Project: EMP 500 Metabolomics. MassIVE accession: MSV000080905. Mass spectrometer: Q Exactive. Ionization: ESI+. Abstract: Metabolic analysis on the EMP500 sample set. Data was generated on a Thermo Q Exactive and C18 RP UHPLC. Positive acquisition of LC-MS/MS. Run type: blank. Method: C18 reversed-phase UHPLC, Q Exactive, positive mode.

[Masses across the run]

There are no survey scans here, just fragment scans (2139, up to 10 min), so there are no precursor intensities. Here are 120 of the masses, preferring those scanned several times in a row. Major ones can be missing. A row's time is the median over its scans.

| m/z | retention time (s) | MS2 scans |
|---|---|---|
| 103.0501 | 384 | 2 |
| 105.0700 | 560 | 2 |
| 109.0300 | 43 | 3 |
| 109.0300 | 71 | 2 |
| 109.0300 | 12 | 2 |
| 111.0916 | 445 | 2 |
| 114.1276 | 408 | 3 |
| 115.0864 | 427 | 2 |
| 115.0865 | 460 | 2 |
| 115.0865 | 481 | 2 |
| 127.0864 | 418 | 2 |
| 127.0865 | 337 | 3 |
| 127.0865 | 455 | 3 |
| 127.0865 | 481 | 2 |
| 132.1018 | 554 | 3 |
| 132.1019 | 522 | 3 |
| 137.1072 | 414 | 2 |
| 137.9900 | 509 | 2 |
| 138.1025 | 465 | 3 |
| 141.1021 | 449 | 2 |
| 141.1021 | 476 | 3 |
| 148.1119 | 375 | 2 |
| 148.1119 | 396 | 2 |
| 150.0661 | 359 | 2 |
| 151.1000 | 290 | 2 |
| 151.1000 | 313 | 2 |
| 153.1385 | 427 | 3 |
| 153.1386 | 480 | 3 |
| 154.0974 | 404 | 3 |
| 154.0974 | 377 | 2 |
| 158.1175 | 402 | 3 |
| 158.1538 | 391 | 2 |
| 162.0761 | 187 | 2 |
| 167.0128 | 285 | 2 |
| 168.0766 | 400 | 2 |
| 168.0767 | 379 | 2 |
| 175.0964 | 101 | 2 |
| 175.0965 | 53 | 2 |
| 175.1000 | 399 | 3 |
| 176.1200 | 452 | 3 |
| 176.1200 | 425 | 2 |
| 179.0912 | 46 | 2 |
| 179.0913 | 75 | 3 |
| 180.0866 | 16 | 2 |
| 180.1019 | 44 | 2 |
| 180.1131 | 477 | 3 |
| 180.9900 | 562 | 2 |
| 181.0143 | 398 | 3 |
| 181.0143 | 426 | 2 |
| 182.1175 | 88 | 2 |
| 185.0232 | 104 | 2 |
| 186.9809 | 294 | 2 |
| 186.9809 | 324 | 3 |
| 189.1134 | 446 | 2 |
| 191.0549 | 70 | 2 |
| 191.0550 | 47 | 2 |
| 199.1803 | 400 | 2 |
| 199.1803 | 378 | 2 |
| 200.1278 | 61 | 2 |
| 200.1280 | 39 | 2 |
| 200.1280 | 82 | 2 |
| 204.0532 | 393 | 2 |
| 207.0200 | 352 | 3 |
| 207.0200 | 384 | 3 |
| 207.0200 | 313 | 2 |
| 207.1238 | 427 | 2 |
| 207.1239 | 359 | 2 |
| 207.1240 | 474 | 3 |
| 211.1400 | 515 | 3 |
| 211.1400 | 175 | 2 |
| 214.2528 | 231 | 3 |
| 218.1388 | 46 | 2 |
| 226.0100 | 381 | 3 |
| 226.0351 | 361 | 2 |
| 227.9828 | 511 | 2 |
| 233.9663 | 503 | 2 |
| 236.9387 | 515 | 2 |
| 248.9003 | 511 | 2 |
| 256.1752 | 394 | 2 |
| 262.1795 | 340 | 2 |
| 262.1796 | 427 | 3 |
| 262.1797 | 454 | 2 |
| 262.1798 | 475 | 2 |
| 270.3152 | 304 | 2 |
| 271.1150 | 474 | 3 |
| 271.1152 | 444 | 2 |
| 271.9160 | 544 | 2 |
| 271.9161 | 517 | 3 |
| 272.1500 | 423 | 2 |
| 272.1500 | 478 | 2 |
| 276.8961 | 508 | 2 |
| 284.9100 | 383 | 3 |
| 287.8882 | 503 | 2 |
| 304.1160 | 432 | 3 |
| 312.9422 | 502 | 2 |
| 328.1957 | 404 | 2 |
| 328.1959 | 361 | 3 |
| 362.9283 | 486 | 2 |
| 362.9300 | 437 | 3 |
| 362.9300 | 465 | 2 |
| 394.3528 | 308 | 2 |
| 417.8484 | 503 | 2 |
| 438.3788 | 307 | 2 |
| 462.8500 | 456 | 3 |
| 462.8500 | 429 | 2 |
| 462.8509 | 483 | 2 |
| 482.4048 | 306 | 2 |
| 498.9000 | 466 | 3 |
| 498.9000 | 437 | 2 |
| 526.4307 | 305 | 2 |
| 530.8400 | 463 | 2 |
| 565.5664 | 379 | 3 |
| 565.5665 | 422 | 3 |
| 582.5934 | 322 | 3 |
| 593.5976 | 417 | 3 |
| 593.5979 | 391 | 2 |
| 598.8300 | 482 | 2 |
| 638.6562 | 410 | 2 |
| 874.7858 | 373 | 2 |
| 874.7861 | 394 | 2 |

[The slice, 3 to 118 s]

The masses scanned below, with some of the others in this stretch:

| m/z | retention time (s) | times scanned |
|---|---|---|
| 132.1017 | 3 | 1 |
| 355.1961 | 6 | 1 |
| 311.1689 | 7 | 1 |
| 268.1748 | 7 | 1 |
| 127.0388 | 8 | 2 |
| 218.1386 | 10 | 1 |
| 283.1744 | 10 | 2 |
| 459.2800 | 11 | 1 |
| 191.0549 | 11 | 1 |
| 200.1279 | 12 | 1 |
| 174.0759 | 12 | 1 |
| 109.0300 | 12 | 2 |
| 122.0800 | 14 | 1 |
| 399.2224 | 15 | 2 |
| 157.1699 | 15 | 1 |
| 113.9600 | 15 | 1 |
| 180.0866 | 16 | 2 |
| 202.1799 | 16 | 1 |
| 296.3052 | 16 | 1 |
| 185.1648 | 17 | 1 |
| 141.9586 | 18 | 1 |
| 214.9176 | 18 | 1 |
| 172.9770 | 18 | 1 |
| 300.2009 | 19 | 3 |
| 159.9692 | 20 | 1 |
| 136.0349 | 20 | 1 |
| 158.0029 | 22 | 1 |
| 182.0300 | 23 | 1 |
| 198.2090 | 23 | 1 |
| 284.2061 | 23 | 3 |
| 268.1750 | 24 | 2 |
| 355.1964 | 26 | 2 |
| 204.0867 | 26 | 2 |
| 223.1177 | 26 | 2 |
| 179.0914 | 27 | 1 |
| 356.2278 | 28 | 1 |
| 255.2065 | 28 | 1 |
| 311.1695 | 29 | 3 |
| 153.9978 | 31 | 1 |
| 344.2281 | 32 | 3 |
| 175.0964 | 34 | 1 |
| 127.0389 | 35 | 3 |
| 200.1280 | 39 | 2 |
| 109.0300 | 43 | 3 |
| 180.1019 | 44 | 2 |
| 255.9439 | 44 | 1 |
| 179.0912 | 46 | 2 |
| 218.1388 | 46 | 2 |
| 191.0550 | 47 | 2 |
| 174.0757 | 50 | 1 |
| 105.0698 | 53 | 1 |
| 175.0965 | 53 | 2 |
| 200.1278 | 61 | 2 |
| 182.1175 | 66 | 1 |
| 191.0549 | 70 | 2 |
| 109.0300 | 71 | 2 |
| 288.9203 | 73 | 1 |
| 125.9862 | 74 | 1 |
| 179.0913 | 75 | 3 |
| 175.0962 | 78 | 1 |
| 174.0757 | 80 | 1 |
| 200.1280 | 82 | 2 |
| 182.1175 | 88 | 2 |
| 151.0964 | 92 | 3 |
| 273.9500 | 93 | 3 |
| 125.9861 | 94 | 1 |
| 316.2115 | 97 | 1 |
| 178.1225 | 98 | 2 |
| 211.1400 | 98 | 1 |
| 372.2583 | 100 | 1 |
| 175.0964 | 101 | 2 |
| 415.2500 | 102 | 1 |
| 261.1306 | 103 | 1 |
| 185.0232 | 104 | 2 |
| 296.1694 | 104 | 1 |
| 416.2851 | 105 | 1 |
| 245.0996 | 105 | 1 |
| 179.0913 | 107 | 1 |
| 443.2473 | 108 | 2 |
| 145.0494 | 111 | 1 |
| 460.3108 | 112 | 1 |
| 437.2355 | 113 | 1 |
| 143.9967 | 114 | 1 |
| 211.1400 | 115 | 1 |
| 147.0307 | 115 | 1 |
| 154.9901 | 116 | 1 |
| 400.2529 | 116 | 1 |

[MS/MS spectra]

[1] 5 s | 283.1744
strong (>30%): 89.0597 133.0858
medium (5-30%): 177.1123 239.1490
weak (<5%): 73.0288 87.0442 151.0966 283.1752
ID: Level 2: Hexaethylene glycol | C12H26O7 | [M+H]+ | OCCOCCOCCOCCOCCOCCO.
Peaks: m/z 87.0442 C4H7O2+; m/z 89.0597 C4H9O2+ (*CCOCCO); m/z 133.0858 C6H13O3+ (*CCOCCOCCO); m/z 151.0966 C6H15O4+ (*OCCOCCOCCO); m/z 177.1123 C8H17O4+ (*CCOCCOCCOCCO); m/z 239.1490 C10H23O6+; m/z 283.1752 C12H27O7+ (precursor)

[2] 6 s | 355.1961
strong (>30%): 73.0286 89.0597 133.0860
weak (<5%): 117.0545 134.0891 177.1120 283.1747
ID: Likely formula C15H30O9 ([M+H]+, ion C15H31O9+). Estimated probability 0.98. Likely class: Carboxylic acids and derivatives.
Ranked candidates for C15H30O9 [M+H]+: O=COCCOCCOCCOCCOCCOCCOCCO (in silico) (22%); other (78%)
Peaks: m/z 73.0286 C3H5O2+; m/z 89.0597 C4H9O2+; m/z 133.0860 C6H13O3+; m/z 177.1120 C8H17O4+

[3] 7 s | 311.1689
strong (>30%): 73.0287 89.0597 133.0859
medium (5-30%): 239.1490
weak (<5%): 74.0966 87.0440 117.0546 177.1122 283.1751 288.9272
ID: Likely formula C13H26O8 ([M+H]+, ion C13H27O8+). Estimated probability 0.98. Likely class: Carboxylic acids and derivatives.
Ranked candidates for C13H26O8 [M+H]+: O=COCCOCCOCCOCCOCCOCCO (58%); O=C(O)CCOCCOCCOCCOCCOCCO (3%); other (39%)
Peaks: m/z 73.0287 C3H5O2+; m/z 89.0597 C4H9O2+; m/z 117.0546 C5H9O3+; m/z 133.0859 C6H13O3+; m/z 177.1122 C8H17O4+; m/z 239.1490 C10H23O6+

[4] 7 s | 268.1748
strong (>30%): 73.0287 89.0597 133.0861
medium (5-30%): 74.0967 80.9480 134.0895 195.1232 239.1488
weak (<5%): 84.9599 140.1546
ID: Composition C11H26NO6+; not identified further. Estimated probability 1.00.
Peaks: m/z 73.0287 C3H5O2+; m/z 89.0597 C4H9O2+; m/z 133.0861 C6H13O3+; m/z 195.1232 C8H19O5+; m/z 239.1488 C10H23O6+

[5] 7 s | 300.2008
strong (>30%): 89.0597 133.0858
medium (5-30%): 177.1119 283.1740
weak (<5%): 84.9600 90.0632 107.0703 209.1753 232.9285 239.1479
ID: Best structure, with high confidence: Hexaethylene glycol, OCCOCCOCCOCCOCCOCCO (C12H26O7, [M+NH4]+). Estimated probability 0.94. Likely class: Organooxygen compounds.
Ranked candidates for C12H26O7 [M+NH4]+: Hexaethylene glycol, OCCOCCOCCOCCOCCOCCO (94%); other (6%)
Peaks: m/z 89.0597 C4H9O2+ (*CCOCCO); m/z 133.0858 C6H13O3+ (*CCOCCOCCO); m/z 283.1740 C12H27O7+

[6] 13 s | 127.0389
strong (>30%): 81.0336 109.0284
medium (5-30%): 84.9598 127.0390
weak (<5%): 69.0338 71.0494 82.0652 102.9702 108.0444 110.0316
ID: Composition C6H7O3+; not identified further. Estimated probability 1.00.
Peaks: m/z 81.0336 C5H5O+; m/z 109.0284 C6H5O2+; m/z 127.0390 C6H7O3+ (precursor)

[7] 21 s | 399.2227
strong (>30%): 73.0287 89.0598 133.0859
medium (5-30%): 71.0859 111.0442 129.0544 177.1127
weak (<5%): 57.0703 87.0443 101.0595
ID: Likely formula C17H34O10 ([M+H]+, ion C17H35O10+). Estimated probability 0.93.
Ranked candidates for C17H34O10 [M+H]+: O=COCCOCCOCCOCCOCCOCCOCCOCCO (in silico) (17%); O=C(O)CCOCCOCCOCCOCCOCCOCCOCCO (15%); other (68%)
Peaks: m/z 71.0859 C5H11+; m/z 73.0287 C3H5O2+; m/z 87.0443 C4H7O2+; m/z 89.0598 C4H9O2+; m/z 101.0595 C5H9O2+; m/z 111.0442 C6H7O2+; m/z 129.0544 C6H9O3+; m/z 133.0859 C6H13O3+; m/z 177.1127 C8H17O4+

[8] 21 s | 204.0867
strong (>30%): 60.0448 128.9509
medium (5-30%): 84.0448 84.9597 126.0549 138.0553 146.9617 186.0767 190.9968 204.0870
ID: Composition C8H14NO5+; not identified further. Estimated probability 0.99.
Peaks: m/z 60.0448 C2H6NO+; m/z 84.0448 C4H6NO+; m/z 126.0549 C6H8NO2+; m/z 138.0553 C7H8NO2+; m/z 186.0767 C8H12NO4+; m/z 204.0870 C8H14NO5+ (precursor)

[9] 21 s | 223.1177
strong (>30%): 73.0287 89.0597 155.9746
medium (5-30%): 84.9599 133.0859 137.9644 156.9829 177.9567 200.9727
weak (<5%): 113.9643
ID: Likely formula C9H18O6 ([M+H]+, ion C9H19O6+). Estimated probability 0.93. Likely class: Carboxylic acids and derivatives.
Ranked candidates for C9H18O6 [M+H]+: 2-[2-[2-(2-hydroxyethoxy)ethoxy]ethoxy]ethyl formate, O=COCCOCCOCCOCCO (62%); other (38%)
Peaks: m/z 73.0287 C3H5O2+; m/z 89.0597 C4H9O2+; m/z 133.0859 C6H13O3+

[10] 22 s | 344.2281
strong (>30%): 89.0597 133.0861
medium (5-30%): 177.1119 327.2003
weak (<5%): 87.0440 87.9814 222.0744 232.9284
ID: Best structure, with high confidence: heptaethylene glycol, OCCOCCOCCOCCOCCOCCOCCO (C14H30O8, [M+NH4]+). Estimated probability 0.95.
Ranked candidates for C14H30O8 [M+NH4]+: heptaethylene glycol, OCCOCCOCCOCCOCCOCCOCCO (95%); other (5%)
Peaks: m/z 89.0597 C4H9O2+ (*CCOCCO); m/z 133.0861 C6H13O3+ (*CCOCCOCCO); m/z 177.1119 C8H17O4+ (*CCOCCOCCOCCO); m/z 327.2003 C14H31O8+

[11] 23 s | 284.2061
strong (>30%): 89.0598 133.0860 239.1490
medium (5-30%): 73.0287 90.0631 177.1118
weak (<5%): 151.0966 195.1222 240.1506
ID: Likely formula C12H26O6 ([M+NH4]+, ion C12H30NO6+). Estimated probability 0.92. Likely class: Organooxygen compounds.
Ranked candidates for C12H26O6 [M+NH4]+: 3,6,9,12,15-Pentaoxaheptadecan-1-ol, CCOCCOCCOCCOCCOCCO (54%); other (46%)
Peaks: m/z 73.0287 C3H5O2+; m/z 89.0598 C4H9O2+; m/z 133.0860 C6H13O3+; m/z 239.1490 C10H23O6+

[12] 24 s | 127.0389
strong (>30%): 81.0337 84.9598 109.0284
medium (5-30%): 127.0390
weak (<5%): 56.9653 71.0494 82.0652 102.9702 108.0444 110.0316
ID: Composition C6H7O3+; not identified further. Estimated probability 1.00.
Peaks: m/z 81.0337 C5H5O+; m/z 109.0284 C6H5O2+; m/z 127.0390 C6H7O3+ (precursor)

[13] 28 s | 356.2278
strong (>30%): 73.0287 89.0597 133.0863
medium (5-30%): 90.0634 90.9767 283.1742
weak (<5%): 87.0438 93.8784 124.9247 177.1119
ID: Likely formula C15H30O8 ([M+NH4]+, ion C15H34NO8+). Estimated probability 0.97.
Ranked candidates for C15H30O8 [M+NH4]+: CCOC(=O)CCOCCOCCOCCOCCOCCO (18%); O=CCCOCCOCCOCCOCCOCCOCCO (in silico) (13%); OCCOCCOCCOCCOCCOCCOCC1CO1 (6%); other (63%)
Peaks: m/z 73.0287 C3H5O2+; m/z 87.0438 C4H7O2+; m/z 89.0597 C4H9O2+; m/z 133.0863 C6H13O3+; m/z 177.1119 C8H17O4+; m/z 283.1742 C12H27O7+

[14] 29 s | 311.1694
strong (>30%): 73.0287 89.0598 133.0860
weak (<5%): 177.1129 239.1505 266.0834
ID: Likely formula C13H26O8 ([M+H]+, ion C13H27O8+). Estimated probability 0.98. Likely class: Carboxylic acids and derivatives.
Ranked candidates for C13H26O8 [M+H]+: O=COCCOCCOCCOCCOCCOCCO (58%); O=C(O)CCOCCOCCOCCOCCOCCO (3%); other (39%)
Peaks: m/z 73.0287 C3H5O2+; m/z 89.0598 C4H9O2+; m/z 133.0860 C6H13O3+

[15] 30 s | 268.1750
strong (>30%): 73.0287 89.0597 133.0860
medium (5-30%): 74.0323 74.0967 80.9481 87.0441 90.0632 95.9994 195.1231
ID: Likely formula C11H22O6 ([M+NH4]+, ion C11H26NO6+). Estimated probability 0.98.
Ranked candidates for C11H22O6 [M+NH4]+: CCOCCOCCOCCOCCOC=O (in silico) (10%); 3-[2-[2-[2-(2-hydroxyethoxy)ethoxy]ethoxy]ethoxy]propanal, O=CCCOCCOCCOCCOCCO (9%); 2-[2-[2-[2-(oxiran-2-ylmethoxy)ethoxy]ethoxy]ethoxy]ethanol, OCCOCCOCCOCCOCC1CO1 (4%); other (77%)
Peaks: m/z 73.0287 C3H5O2+; m/z 87.0441 C4H7O2+; m/z 89.0597 C4H9O2+; m/z 133.0860 C6H13O3+; m/z 195.1231 C8H19O5+

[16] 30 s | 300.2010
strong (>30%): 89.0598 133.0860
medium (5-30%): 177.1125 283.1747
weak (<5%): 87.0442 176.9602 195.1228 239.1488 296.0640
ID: Best structure, with high confidence: Hexaethylene glycol, OCCOCCOCCOCCOCCOCCO (C12H26O7, [M+NH4]+). Estimated probability 0.95. Likely class: Organooxygen compounds.
Ranked candidates for C12H26O7 [M+NH4]+: Hexaethylene glycol, OCCOCCOCCOCCOCCOCCO (95%); other (5%)
Peaks: m/z 89.0598 C4H9O2+ (*CCOCCO); m/z 133.0860 C6H13O3+ (*CCOCCOCCO); m/z 283.1747 C12H27O7+

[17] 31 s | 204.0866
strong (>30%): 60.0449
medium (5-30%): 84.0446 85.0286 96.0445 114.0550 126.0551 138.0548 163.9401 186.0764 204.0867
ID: Composition C8H14NO5+; not identified further. Estimated probability 1.00.
Peaks: m/z 60.0449 C2H6NO+; m/z 84.0446 C4H6NO+; m/z 85.0286 C4H5O2+; m/z 96.0445 C5H6NO+; m/z 114.0550 C5H8NO2+; m/z 126.0551 C6H8NO2+; m/z 138.0548 C7H8NO2+; m/z 186.0764 C8H12NO4+; m/z 204.0867 C8H14NO5+ (precursor)

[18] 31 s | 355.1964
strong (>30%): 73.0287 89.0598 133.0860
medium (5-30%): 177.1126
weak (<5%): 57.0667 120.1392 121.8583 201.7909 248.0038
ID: Likely formula C15H30O9 ([M+H]+, ion C15H31O9+). Estimated probability 0.98. Likely class: Carboxylic acids and derivatives.
Ranked candidates for C15H30O9 [M+H]+: O=COCCOCCOCCOCCOCCOCCOCCO (in silico) (22%); other (78%)
Peaks: m/z 73.0287 C3H5O2+; m/z 89.0598 C4H9O2+; m/z 133.0860 C6H13O3+; m/z 177.1126 C8H17O4+

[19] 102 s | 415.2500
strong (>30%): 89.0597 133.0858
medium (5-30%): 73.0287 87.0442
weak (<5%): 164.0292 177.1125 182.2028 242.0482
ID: By mass alone: 89.0597 C4H9O2+, 87.0442 C4H7O2+, 73.0287 C3H5O2+. Often a marker: 89.0597 (polyethylene glycol unit); isomers are possible. Candidate ion formulas, none certain: C22H39O5S+ 0.22. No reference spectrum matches.

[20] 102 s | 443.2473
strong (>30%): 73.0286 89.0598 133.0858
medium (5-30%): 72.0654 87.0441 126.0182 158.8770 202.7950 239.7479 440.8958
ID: Likely formula C19H38O11 ([M+H]+, ion C19H39O11+). Estimated probability 0.75.
Ranked candidates for C19H38O11 [M+H]+: O=COCCOCCOCCOCCOCCOCCOCCOCCOCCO (in silico) (17%); O=C(O)CCOCCOCCOCCOCCOCCOCCOCCOCCO (5%); other (78%)
Peaks: m/z 73.0286 C3H5O2+; m/z 87.0441 C4H7O2+; m/z 89.0598 C4H9O2+; m/z 133.0858 C6H13O3+

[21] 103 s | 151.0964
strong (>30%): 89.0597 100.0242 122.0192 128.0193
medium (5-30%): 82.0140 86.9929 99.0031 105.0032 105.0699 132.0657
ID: Likely formula C6H14O4 ([M+H]+, ion C6H15O4+). Much of the strong signal is not assigned to this ion.

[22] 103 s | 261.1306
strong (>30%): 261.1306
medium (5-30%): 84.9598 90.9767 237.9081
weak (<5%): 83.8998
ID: Likely inorganic or metal-containing ion. Estimated probability 0.80.

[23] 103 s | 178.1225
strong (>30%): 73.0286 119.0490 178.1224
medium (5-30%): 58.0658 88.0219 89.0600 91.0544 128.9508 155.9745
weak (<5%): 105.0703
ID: Ion formula probably C11H16NO+.

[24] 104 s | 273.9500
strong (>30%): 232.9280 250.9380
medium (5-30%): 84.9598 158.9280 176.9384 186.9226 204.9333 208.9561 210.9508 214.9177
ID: Likely inorganic or metal-containing ion. Estimated probability 0.80.

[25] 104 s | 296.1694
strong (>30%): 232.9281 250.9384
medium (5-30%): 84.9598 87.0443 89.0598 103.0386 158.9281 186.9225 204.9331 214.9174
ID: Ion formula probably C12H26NO7+. Much of the strong signal is not assigned to this ion.

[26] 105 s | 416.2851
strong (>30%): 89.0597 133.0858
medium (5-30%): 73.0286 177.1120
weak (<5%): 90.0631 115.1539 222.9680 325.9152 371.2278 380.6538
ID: Likely formula C18H38O9 ([M+NH4]+, ion C18H42NO9+). Estimated probability 0.80. Likely class: Organooxygen compounds.
Ranked candidates for C18H38O9 [M+NH4]+: 3,6,9,12,15,18,21,24-octaoxahexacosan-1-ol, CCOCCOCCOCCOCCOCCOCCOCCOCCO (41%); other (59%)
Peaks: m/z 73.0286 C3H5O2+; m/z 89.0597 C4H9O2+; m/z 133.0858 C6H13O3+; m/z 177.1120 C8H17O4+; m/z 371.2278 C16H35O9+

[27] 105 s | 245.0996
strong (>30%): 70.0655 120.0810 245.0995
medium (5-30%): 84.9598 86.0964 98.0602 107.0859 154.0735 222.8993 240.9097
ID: By mass alone: 120.0810 C8H10N+, 107.0859 C8H11+, 98.0602 C5H8NO+, 86.0964 C5H12N+, 70.0655 C4H8N+. Often a marker: 120.0810 (phenylalanine immonium), 86.0964 (leucine or isoleucine immonium), 70.0655 (proline immonium); isomers are possible. No confident formula. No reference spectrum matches.

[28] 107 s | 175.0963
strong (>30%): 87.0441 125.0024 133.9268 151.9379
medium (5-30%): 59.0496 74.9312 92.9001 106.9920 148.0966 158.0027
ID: Likely formula C8H14O4 ([M+H]+, ion C8H15O4+). Much of the strong signal is not assigned to this ion.

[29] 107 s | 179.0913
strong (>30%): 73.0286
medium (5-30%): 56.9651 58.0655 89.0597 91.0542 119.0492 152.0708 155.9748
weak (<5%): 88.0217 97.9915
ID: Ion formula probably C7H15O5+. Estimated probability 0.63.
Ranked candidates for C7H14O5 [M+H]+: 2-[2-(2-hydroxyethoxy)ethoxy]ethyl formate, O=COCCOCCOCCO (40%); other (60%)
Peaks: m/z 73.0286 C3H5O2+; m/z 89.0597 C4H9O2+

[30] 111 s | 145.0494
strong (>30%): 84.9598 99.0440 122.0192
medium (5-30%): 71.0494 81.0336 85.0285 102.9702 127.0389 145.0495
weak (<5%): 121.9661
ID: Ion formula probably C6H9O4+. Much of the strong signal is not assigned to this ion.

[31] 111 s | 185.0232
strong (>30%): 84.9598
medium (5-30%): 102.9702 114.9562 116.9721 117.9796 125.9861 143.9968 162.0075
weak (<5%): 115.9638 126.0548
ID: Likely inorganic or metal-containing ion. Estimated probability 0.80.

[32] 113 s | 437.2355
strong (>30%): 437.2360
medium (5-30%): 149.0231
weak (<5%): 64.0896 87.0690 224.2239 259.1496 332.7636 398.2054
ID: Composition C18H38NaO10+; not identified further. Another ion of the same compound would help confirm this.

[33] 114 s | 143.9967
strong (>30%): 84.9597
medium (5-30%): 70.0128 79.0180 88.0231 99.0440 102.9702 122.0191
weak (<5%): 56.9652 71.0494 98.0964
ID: Likely inorganic or metal-containing ion. A better scan would help confirm this. Estimated probability 0.78.

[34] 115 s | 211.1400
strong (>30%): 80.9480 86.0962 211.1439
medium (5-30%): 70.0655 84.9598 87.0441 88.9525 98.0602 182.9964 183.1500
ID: By mass alone: 87.0441 C4H7O2+, 86.0962 C5H12N+. Often a marker: 86.0962 (leucine or isoleucine immonium); isomers are possible. No confident formula. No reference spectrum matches.

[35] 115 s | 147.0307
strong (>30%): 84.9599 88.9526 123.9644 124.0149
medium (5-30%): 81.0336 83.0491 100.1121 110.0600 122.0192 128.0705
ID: By mass alone: 81.0336 C5H5O+. No confident formula. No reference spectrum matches.

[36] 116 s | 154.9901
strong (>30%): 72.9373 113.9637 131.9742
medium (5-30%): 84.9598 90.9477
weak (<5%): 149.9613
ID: Likely inorganic or metal-containing ion. Estimated probability 0.80.

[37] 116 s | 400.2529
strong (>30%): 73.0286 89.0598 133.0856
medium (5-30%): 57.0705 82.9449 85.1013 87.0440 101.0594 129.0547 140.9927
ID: Likely formula C17H34O9 ([M+NH4]+, ion C17H38NO9+). A better scan would help confirm this. Estimated probability 0.81.
Ranked candidates for C17H34O9 [M+NH4]+: CCOC(=O)CCOCCOCCOCCOCCOCCOCCO (44%); other (56%)
Peaks: m/z 57.0705 C4H9+; m/z 73.0286 C3H5O2+; m/z 85.1013 C6H13+; m/z 87.0440 C4H7O2+; m/z 89.0598 C4H9O2+; m/z 101.0594 C5H9O2+; m/z 129.0547 C6H9O3+; m/z 133.0856 C6H13O3+

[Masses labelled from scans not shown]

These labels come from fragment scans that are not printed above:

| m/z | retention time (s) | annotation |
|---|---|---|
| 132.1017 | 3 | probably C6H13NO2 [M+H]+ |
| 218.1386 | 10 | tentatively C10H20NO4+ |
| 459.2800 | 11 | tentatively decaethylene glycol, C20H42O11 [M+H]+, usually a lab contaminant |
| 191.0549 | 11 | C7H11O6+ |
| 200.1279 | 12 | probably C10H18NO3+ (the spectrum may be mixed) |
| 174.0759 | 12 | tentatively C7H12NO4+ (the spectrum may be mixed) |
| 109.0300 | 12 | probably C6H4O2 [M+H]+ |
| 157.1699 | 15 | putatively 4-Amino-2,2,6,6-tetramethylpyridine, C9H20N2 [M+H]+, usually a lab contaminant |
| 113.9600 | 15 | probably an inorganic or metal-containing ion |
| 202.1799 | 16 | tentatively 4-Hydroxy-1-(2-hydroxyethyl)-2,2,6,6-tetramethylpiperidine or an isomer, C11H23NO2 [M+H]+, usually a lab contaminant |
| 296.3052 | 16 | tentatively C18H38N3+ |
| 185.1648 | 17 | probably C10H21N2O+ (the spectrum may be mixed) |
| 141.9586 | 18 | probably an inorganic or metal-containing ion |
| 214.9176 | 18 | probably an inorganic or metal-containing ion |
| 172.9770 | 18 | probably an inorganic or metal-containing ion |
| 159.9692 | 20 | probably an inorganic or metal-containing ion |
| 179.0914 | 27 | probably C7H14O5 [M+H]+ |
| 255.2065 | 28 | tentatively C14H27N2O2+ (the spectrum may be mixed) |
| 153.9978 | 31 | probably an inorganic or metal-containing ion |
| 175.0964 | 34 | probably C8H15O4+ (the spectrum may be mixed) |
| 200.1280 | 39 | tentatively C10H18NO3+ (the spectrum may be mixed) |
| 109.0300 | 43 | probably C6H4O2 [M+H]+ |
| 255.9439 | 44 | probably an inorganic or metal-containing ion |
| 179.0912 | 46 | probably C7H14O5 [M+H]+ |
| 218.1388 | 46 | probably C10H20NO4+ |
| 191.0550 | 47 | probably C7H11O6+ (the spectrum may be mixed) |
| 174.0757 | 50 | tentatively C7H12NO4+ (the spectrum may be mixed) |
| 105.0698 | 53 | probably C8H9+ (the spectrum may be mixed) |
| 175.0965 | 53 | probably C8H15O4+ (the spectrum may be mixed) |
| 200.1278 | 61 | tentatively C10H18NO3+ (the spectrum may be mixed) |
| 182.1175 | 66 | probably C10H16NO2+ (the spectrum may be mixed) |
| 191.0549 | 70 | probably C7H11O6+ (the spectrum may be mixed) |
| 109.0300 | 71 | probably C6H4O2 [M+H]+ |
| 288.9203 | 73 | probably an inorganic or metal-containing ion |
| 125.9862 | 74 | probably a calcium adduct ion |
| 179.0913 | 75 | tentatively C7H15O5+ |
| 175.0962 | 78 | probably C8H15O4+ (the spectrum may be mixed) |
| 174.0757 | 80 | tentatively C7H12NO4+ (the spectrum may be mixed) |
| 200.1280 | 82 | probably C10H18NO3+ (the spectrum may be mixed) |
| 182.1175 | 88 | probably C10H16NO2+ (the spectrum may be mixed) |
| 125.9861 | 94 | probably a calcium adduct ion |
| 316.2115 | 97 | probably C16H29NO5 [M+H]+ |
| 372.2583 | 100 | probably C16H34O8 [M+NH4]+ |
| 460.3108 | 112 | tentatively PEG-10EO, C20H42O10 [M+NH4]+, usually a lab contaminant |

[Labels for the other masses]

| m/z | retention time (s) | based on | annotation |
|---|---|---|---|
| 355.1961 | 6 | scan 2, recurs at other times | probably C15H30O9 [M+H]+ (perhaps background, or a peak's tail) |
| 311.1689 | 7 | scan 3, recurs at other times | probably C13H26O8 [M+H]+ (perhaps background, or a peak's tail) |
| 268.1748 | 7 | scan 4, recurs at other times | C11H26NO6+ (perhaps background, or a peak's tail) |
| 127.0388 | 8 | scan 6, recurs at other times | C6H7O3+ (perhaps background, or a peak's tail) |
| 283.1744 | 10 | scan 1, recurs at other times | putatively Hexaethylene glycol, C12H26O7 [M+H]+, usually a lab contaminant (perhaps background, or a peak's tail) |
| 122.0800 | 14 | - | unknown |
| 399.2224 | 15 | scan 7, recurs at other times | probably C17H34O10 [M+H]+ (perhaps background, or a peak's tail) |
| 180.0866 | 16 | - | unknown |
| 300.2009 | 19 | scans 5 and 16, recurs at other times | Hexaethylene glycol, C12H26O7 [M+NH4]+, usually a lab contaminant (perhaps background, or a peak's tail) |
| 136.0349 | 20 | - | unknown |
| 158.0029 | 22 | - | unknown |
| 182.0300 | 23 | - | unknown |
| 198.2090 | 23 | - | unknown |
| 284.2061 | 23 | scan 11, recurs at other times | probably C12H26O6 [M+NH4]+ (perhaps background, or a peak's tail) |
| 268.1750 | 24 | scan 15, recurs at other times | probably C11H22O6 [M+NH4]+ (perhaps background, or a peak's tail) |
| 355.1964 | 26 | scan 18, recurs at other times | probably C15H30O9 [M+H]+ (perhaps background, or a peak's tail) |
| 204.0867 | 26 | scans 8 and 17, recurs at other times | C8H14NO5+ (perhaps background, or a peak's tail) |
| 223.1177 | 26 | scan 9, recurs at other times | probably C9H18O6 [M+H]+ (perhaps background, or a peak's tail) |
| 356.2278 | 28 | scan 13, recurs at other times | probably C15H30O8 [M+NH4]+ (perhaps background, or a peak's tail) |
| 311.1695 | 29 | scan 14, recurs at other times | probably C13H26O8 [M+H]+ (perhaps background, or a peak's tail) |
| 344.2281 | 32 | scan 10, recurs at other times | heptaethylene glycol, C14H30O8 [M+NH4]+, usually a lab contaminant (perhaps background, or a peak's tail) |
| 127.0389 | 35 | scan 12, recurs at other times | C6H7O3+ (perhaps background, or a peak's tail) |
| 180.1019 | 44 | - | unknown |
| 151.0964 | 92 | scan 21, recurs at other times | probably C6H14O4 [M+H]+ (the spectrum may be mixed) (perhaps background, or a peak's tail) |
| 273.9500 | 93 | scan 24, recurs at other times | probably an inorganic or metal-containing ion (perhaps background, or a peak's tail) |
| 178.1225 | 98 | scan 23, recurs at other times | tentatively C11H16NO+ (perhaps background, or a peak's tail) |
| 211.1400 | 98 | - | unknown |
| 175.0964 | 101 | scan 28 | probably C8H14O4 [M+H]+ (the spectrum may be mixed) |
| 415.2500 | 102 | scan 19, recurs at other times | unknown (perhaps background, or a peak's tail) |
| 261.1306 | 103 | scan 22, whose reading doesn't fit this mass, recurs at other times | unknown (perhaps background, or a peak's tail) |
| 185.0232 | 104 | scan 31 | probably an inorganic or metal-containing ion |
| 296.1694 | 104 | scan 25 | tentatively C12H26NO7+ (the spectrum may be mixed) |
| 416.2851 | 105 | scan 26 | probably C18H38O9 [M+NH4]+ |
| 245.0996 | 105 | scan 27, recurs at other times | unknown (perhaps background, or a peak's tail) |
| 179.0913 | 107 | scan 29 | tentatively C7H15O5+ |
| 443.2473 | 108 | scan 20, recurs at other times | probably C19H38O11 [M+H]+ (perhaps background, or a peak's tail) |
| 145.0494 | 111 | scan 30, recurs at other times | tentatively C6H9O4+ (the spectrum may be mixed) (perhaps background, or a peak's tail) |
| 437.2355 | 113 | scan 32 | probably C18H38NaO10+ |
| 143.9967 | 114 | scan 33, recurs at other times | probably an inorganic or metal-containing ion (perhaps background, or a peak's tail) |
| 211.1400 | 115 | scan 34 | unknown |
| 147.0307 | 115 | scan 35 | unknown |
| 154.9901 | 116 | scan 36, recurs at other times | probably an inorganic or metal-containing ion (perhaps background, or a peak's tail) |
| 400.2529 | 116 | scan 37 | probably C17H34O9 [M+NH4]+ |